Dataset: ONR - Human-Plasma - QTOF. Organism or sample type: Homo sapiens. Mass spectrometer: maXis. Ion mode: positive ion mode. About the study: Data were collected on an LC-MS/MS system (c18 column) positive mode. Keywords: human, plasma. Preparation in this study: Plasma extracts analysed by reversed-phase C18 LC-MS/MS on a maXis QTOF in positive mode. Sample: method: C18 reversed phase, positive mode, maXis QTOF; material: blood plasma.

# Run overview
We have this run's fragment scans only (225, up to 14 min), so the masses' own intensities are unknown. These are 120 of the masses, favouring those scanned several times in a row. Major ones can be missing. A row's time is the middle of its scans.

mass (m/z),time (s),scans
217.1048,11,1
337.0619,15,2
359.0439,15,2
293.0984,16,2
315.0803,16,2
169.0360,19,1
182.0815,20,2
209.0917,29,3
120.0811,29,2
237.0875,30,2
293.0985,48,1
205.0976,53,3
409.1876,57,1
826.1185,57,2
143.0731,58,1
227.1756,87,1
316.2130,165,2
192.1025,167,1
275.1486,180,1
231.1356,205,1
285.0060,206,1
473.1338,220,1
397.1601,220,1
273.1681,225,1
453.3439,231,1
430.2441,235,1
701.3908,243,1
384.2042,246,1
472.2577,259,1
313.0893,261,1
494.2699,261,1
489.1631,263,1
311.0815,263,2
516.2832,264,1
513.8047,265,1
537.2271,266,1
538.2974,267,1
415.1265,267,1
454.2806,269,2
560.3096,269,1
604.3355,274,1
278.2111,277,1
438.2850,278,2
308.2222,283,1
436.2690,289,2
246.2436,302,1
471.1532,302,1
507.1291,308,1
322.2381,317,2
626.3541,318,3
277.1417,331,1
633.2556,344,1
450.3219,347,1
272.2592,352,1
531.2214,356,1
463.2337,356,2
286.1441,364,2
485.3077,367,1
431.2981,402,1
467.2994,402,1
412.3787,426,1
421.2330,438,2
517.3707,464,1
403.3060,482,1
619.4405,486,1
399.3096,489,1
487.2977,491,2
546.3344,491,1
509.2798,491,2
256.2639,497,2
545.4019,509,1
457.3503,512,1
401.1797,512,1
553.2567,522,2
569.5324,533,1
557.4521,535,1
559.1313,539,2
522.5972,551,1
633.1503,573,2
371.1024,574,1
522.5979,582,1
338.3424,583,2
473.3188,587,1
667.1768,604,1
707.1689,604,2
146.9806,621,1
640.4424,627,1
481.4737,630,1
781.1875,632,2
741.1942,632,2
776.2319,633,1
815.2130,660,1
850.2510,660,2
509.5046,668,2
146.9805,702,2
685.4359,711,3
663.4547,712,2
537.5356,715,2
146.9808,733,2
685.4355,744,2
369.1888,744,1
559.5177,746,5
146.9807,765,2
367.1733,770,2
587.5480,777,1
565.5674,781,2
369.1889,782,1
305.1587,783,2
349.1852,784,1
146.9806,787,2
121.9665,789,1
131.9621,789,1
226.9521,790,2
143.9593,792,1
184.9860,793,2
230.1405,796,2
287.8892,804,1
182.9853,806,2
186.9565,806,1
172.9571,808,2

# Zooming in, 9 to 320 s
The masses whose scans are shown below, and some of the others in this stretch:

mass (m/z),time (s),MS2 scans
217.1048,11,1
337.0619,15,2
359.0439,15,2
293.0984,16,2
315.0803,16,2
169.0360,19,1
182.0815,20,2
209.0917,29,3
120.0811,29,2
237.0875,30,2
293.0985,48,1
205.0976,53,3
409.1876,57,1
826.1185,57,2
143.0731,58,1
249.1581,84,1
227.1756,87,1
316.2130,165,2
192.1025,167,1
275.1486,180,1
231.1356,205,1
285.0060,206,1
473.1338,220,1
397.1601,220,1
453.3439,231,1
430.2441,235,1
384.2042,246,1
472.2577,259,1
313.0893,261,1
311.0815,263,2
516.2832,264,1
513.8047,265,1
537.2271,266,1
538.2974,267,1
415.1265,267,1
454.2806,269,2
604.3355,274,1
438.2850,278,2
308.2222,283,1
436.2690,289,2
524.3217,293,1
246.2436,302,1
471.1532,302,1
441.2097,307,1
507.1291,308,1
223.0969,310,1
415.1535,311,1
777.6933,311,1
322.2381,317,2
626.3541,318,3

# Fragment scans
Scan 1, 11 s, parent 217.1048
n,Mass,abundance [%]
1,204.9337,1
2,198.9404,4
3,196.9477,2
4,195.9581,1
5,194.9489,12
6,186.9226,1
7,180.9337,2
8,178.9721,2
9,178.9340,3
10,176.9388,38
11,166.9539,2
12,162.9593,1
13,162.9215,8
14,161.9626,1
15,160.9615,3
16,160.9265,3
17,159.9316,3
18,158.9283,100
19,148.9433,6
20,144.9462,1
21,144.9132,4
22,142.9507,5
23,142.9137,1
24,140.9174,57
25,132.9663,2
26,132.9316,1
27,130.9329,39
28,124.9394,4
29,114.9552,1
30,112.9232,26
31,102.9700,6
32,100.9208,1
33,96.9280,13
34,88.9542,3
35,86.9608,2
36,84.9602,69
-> Likely inorganic or metal-containing ion. (p = 0.80)

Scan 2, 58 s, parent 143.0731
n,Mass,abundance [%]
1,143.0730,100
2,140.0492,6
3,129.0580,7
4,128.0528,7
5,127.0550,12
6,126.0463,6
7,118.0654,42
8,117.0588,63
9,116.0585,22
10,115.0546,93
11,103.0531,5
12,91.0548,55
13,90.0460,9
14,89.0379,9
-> Small ions: 127.0550 C10H7+, 115.0546 C9H7+, 91.0548 C7H7+. No confident formula. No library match.

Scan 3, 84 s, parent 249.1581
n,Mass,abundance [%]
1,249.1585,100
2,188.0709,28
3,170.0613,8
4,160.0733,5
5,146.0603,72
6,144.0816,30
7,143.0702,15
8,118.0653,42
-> The ion is C12H22N2NaO2+. Another ion of the same compound would help confirm this.

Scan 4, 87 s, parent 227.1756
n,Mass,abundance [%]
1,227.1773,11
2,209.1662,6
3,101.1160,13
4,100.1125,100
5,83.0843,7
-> Tentatively 1,8-diazacyclotetradecane-2,7-dione, O=C1CCCCC(=O)NCCCCCCN1 (C12H22N2O2, [M+H]+). This scan alone may not settle the call. (p = 0.59).
Peaks:
m/z 100.1125 C6H14N+
m/z 209.1662 C12H21N2O+ (loss of H2O)
m/z 227.1773 precursor
Structure candidates for C12H22N2O2 [M+H]+, most likely first:
1,8-diazacyclotetradecane-2,7-dione, O=C1CCCCC(=O)NCCCCCCN1 0.59
none of these 0.41

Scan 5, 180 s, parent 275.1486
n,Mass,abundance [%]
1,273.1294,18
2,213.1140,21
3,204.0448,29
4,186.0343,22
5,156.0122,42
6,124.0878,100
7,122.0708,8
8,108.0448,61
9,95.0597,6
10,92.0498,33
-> Small ions: 108.0448 C6H6NO+, 92.0498 C6H6N+. No confident formula. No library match.

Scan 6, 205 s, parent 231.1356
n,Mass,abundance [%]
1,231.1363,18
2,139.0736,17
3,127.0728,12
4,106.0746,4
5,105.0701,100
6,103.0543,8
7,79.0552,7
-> Tentatively 2-N-[(2-methylphenyl)methyl]-1,3,5-triazine-2,4,6-triamine, Cc1ccccc1CNc1nc(N)nc(N)n1 (C11H14N6, [M+H]+). (p = 0.50).
Peaks:
m/z 79.0552 C6H7+
m/z 231.1363 precursor
Structure candidates for C11H14N6 [M+H]+, most likely first:
2-N-[(2-methylphenyl)methyl]-1,3,5-triazine-2,4,6-triamine, Cc1ccccc1CNc1nc(N)nc(N)n1 0.50
2-N-[(4-methylphenyl)methyl]-1,3,5-triazine-2,4,6-triamine, Cc1ccc(CNc2nc(N)nc(N)n2)cc1 0.04
none of these 0.46

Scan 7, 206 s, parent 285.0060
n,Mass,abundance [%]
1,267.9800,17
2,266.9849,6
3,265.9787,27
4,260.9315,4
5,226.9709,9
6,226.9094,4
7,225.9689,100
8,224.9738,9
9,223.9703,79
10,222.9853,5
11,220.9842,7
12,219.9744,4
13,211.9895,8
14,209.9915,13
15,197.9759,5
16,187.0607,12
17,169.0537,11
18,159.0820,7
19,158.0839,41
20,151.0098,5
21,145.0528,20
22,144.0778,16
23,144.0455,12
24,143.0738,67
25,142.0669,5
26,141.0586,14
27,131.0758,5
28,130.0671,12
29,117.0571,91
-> Likely metal adduct ion. (p = 0.60)

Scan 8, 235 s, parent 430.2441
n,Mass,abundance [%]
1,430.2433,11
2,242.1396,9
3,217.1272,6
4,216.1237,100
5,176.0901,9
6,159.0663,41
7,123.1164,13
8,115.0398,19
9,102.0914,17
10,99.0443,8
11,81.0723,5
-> Likely COC(=O)CCC(=O)OCCN1C(C)(C)CC(OC(=O)CCC(=O)OC)CC1(C)C (C21H35NO8, [M+H]+). (p = 0.78).
Peaks:
m/z 99.0443 C5H7O2+
m/z 102.0914 C5H12NO+
m/z 115.0398 C5H7O3+ (*C(=O)CCC(=O)OC)
m/z 123.1164 C9H15+
m/z 159.0663 C7H11O4+ (*CCOC(=O)CCC(=O)OC)
m/z 216.1237 C10H18NO4+
m/z 242.1396 C12H20NO4+
m/z 430.2433 precursor
Structure candidates for C21H35NO8 [M+H]+, most likely first:
COC(=O)CCC(=O)OCCN1C(C)(C)CC(OC(=O)CCC(=O)OC)CC1(C)C 0.78
none of these 0.22

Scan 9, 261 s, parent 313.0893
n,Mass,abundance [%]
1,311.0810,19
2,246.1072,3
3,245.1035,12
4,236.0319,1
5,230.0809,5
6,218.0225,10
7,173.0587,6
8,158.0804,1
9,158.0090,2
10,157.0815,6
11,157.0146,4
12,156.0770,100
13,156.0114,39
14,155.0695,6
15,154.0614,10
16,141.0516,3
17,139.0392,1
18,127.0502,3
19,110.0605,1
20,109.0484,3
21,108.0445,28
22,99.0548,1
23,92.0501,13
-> Small ions: 156.0770 C6H10N3O2+, 154.0614 C6H8N3O2+, 108.0445 C6H6NO+, 92.0501 C6H6N+. No confident formula. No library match.

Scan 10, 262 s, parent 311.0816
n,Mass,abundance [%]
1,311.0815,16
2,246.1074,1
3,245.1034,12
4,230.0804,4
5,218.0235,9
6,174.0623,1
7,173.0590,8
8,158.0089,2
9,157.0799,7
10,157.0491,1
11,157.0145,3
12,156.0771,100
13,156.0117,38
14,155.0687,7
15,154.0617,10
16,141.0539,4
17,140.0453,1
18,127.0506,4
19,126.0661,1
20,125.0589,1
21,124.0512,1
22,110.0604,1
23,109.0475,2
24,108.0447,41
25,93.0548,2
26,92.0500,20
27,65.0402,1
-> Likely Sulfadimethoxine, COc1cc(NS(=O)(=O)c2ccc(N)cc2)nc(OC)n1 (C12H14N4O4S, [M+H]+). (p = 0.79).
Peaks:
m/z 92.0500 C6H6N+ (*c1ccc(N)cc1)
m/z 108.0447 C6H6NO+
m/z 127.0506 C5H7N2O2+
m/z 154.0617 C6H8N3O2+ (*Nc1cc(OC)nc(OC)n1)
m/z 156.0117 C6H6NO2S+ (*S(=O)(=O)c1ccc(N)cc1)
m/z 156.0771 C6H10N3O2+ (*Nc1cc(OC)nc(OC)n1)
m/z 218.0235 C6H8N3O4S+ (*S(=O)(=O)Nc1cc(OC)nc(OC)n1)
m/z 245.1034 C12H13N4O2+ (loss of H2O2S)
m/z 311.0815 precursor
Structure candidates for C12H14N4O4S [M+H]+, most likely first:
Sulfadimethoxine, COc1cc(NS(=O)(=O)c2ccc(N)cc2)nc(OC)n1 0.79
sulphamoprine, COc1cc(OC)nc(NS(=O)(=O)c2ccc(N)cc2)n1 0.09
Sulfadoxine, COc1ncnc(NS(=O)(=O)c2ccc(N)cc2)c1OC 0.05
none of these 0.07

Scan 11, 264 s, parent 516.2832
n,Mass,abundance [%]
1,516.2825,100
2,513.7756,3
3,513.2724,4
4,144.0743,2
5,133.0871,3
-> Tentative composition C22H46NO10S+. This scan alone may not settle the call.

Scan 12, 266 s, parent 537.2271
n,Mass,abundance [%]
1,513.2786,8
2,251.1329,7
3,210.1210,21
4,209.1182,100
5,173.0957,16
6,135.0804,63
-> Likely formula C26H36N2O8S ([M+H]+, ion C26H37N2O8S+). (p = 0.83).
Peaks:
m/z 135.0804 C9H11O+
m/z 173.0957 C12H13O+
m/z 209.1182 C12H17O3+
Structure candidates for C26H36N2O8S [M+H]+, most likely first:
CC(C)(c1ccc(OCC(O)CO)cc1)c1ccc(OCC(O)CSCC(N)C(=O)NCC(=O)O)cc1 (in silico) 0.16
none of these 0.84

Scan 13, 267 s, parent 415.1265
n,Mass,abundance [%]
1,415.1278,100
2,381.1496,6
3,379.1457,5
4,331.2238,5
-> Tentative composition C25H25ClNaS+. This scan alone may not settle the call.

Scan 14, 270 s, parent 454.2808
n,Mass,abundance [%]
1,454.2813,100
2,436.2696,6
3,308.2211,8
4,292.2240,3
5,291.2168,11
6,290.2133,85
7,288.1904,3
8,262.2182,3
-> The ion is C24H40NO7+.

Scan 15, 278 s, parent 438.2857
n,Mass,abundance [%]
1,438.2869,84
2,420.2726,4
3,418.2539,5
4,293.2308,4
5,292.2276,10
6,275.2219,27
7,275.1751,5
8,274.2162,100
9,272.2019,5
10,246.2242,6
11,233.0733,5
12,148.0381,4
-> Tentative composition C24H40NO6+. (p = 0.57).
Peaks:
m/z 272.2019 C18H26NO+
m/z 274.2162 C18H28NO+
m/z 292.2276 C18H30NO2+
m/z 438.2869 precursor

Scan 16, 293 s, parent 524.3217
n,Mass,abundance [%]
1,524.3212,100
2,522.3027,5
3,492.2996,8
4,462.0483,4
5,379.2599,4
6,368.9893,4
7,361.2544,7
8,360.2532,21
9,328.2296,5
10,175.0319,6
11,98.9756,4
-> The ion is C28H46NO8+. This scan alone may not settle the call.

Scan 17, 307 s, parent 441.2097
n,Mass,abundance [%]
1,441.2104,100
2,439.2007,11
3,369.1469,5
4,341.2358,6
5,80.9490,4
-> The ion is C20H34NaO9+. Another ion of the same compound would help confirm this.

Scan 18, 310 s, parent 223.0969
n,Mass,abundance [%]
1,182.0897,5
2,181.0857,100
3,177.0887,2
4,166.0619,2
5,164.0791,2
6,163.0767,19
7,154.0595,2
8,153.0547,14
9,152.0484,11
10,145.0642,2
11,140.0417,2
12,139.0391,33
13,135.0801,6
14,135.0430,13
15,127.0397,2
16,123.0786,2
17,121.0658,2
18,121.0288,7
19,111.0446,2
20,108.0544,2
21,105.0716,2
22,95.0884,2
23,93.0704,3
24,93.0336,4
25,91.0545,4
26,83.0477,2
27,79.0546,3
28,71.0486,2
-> The ion is C12H15O4+. (p = 1.00).
Peaks:
m/z 93.0336 C6H5O+
m/z 121.0288 C7H5O2+
m/z 135.0801 C9H11O+ (loss of C3H4O3)
m/z 139.0391 C7H7O3+ (loss of C5H8O)
m/z 153.0547 C8H9O3+ (loss of C4H6O)
m/z 163.0767 C10H11O2+ (loss of C2H4O2)
m/z 181.0857 C10H13O3+ (loss of C2H2O)

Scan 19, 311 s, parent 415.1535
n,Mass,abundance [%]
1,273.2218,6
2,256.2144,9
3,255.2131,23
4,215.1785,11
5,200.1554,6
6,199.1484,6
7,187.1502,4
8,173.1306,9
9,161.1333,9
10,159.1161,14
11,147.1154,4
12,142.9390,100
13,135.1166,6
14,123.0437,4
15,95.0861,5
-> Small ions: 161.1333 C12H17+, 135.1166 C10H15+, 95.0861 C7H11+. No confident formula. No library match.

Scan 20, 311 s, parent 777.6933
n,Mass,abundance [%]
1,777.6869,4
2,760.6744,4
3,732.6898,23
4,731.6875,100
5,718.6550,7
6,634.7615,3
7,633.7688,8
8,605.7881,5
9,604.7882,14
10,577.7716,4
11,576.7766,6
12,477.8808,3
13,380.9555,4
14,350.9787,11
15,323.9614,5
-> The ion is C47H94NaO6+.

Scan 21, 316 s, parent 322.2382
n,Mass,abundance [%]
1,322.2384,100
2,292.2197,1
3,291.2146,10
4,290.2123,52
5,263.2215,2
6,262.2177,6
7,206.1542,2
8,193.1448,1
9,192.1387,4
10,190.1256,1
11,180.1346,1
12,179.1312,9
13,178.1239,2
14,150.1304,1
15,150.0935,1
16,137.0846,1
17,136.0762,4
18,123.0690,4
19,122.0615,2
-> [M+H]+ of C19H31NO3; a weak lead is methyl 12-(5-hydroxy-6-methyl-2-pyridinyl)dodecanoate, COC(=O)CCCCCCCCCCCc1ccc(O)c(C)n1 or something close to it. (p = 0.51).
Peaks:
m/z 136.0762 C8H10NO+
m/z 179.1312 C11H17NO+•
m/z 192.1387 C12H18NO+
m/z 262.2177 C17H28NO+ (loss of C2H4O2)
m/z 290.2123 C18H28NO2+ (loss of CH4O)
m/z 322.2384 precursor
Structure candidates for C19H31NO3 [M+H]+, most likely first:
methyl 12-(5-hydroxy-6-methyl-2-pyridinyl)dodecanoate, COC(=O)CCCCCCCCCCCc1ccc(O)c(C)n1 0.27
none of these 0.73

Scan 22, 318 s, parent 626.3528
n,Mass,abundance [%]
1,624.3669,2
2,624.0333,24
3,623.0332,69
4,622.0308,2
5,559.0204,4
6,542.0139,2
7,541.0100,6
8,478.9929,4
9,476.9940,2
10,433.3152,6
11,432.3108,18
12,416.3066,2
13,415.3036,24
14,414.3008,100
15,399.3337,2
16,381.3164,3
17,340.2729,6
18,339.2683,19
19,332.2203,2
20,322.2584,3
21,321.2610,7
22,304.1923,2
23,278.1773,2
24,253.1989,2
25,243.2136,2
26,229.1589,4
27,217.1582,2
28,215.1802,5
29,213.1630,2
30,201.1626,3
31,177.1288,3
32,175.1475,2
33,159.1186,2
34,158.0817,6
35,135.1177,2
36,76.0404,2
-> Likely formula C32H51NO11 ([M+H]+, ion C32H52NO11+). This scan alone may not settle the call. (p = 0.85).
Peaks:
m/z 158.0817 C7H12NO3+
m/z 215.1802 C16H23+
m/z 339.2683 C24H35O+
m/z 414.3008 C26H40NO3+
m/z 432.3108 C26H42NO4+
Structure candidates for C32H51NO11 [M+H]+, most likely first:
Glycochenodeoxycholic acid 3-glucuronide, CC(CCC(=O)NCC(=O)O)C1CCC2C3C(O)CC4CC(OC5OC(C(=O)O)C(O)C(O)C5O)CCC4(C)C3CCC12C 0.21
CC(CCC(=O)NCC(=O)O)C1CCC2C3CCC4CC(OC5OC(C(=O)O)C(O)C(O)C5O)CCC4(C)C3CC(O)C12C (in silico) 0.09
none of these 0.70

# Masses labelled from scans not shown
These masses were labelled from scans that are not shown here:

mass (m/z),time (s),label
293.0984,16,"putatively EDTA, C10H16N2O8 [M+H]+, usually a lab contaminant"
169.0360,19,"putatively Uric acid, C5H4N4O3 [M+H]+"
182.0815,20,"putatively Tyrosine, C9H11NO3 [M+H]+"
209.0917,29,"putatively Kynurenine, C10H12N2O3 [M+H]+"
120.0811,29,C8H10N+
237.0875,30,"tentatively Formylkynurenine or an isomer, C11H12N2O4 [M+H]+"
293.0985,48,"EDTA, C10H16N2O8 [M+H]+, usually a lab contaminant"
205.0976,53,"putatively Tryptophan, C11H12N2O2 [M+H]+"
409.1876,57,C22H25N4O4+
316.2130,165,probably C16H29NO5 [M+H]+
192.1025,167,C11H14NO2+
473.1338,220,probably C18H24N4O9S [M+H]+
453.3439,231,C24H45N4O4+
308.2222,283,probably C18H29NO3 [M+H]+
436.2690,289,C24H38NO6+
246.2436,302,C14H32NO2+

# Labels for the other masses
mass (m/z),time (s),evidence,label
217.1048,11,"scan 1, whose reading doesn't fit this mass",unlabelled
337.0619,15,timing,"probably [M+2Na-H]+ of the molecule that gives 293.0984 (putatively EDTA), usually a lab contaminant"
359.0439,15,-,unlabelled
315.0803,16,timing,"probably [M+Na]+ of the molecule that gives 293.0984 (putatively EDTA), usually a lab contaminant"
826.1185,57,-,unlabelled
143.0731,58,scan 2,unlabelled
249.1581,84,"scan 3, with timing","probably [M+Na]+ of the molecule that gives 227.1756 (tentatively 1,8-diazacyclotetradecane-2,7-dione), usually a lab contaminant"
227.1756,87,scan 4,"tentatively 1,8-diazacyclotetradecane-2,7-dione, C12H22N2O2 [M+H]+, usually a lab contaminant"
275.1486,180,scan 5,unlabelled
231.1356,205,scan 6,"tentatively 2-N-[(2-methylphenyl)methyl]-1,3,5-triazine-2,4,6-triamine, C11H14N6 [M+H]+"
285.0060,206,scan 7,probably a metal adduct ion
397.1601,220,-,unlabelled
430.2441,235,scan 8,"likely COC(=O)CCC(=O)OCCN1C(C)(C)CC(OC(=O)CCC(=O)OC)CC1(C)C, C21H35NO8 [M+H]+, usually a lab contaminant"
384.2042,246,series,"probably a PEG-type polymer or detergent, one of a series with steps of C2H4O"
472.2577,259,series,"probably a PEG-type polymer or detergent, one of a series with steps of C2H4O"
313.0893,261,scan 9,unlabelled
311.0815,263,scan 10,"likely Sulfadimethoxine, C12H14N4O4S [M+H]+, often an added standard"
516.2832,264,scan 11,"tentatively C22H46NO10S+, in a PEG-type series, so probably a contaminant"
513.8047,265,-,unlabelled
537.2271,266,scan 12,probably C26H36N2O8S [M+H]+
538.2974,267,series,"probably a PEG-type polymer or detergent, one of a series with steps of C2H4O"
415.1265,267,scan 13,tentatively C25H25ClNaS+
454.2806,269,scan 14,probably C24H40NO7+
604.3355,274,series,"probably a PEG-type polymer or detergent, one of a series with steps of C2H4O"
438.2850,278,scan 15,tentatively C24H40NO6+
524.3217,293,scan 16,probably C28H46NO8+
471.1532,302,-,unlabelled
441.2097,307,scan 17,probably C20H34NaO9+
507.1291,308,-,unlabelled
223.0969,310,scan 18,C12H15O4+
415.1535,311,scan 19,unlabelled
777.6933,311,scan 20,probably C47H94NaO6+
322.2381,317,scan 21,"tentatively methyl 12-(5-hydroxy-6-methyl-2-pyridinyl)dodecanoate or an isomer, C19H31NO3 [M+H]+"
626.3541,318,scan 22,probably C32H51NO11 [M+H]+

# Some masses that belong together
- At 16 s, 3 masses probably come from one molecule, putatively EDTA (C10H16N2O8), usually a lab contaminant: 293.0984 [M+H]+, 315.0803 [M+Na]+ and 337.0619 [M+2Na-H]+.
- At 87 s, 2 masses probably come from one molecule, tentatively 1,8-diazacyclotetradecane-2,7-dione (C12H22N2O2), usually a lab contaminant: 227.1756 [M+H]+ and 249.1581 [M+Na]+.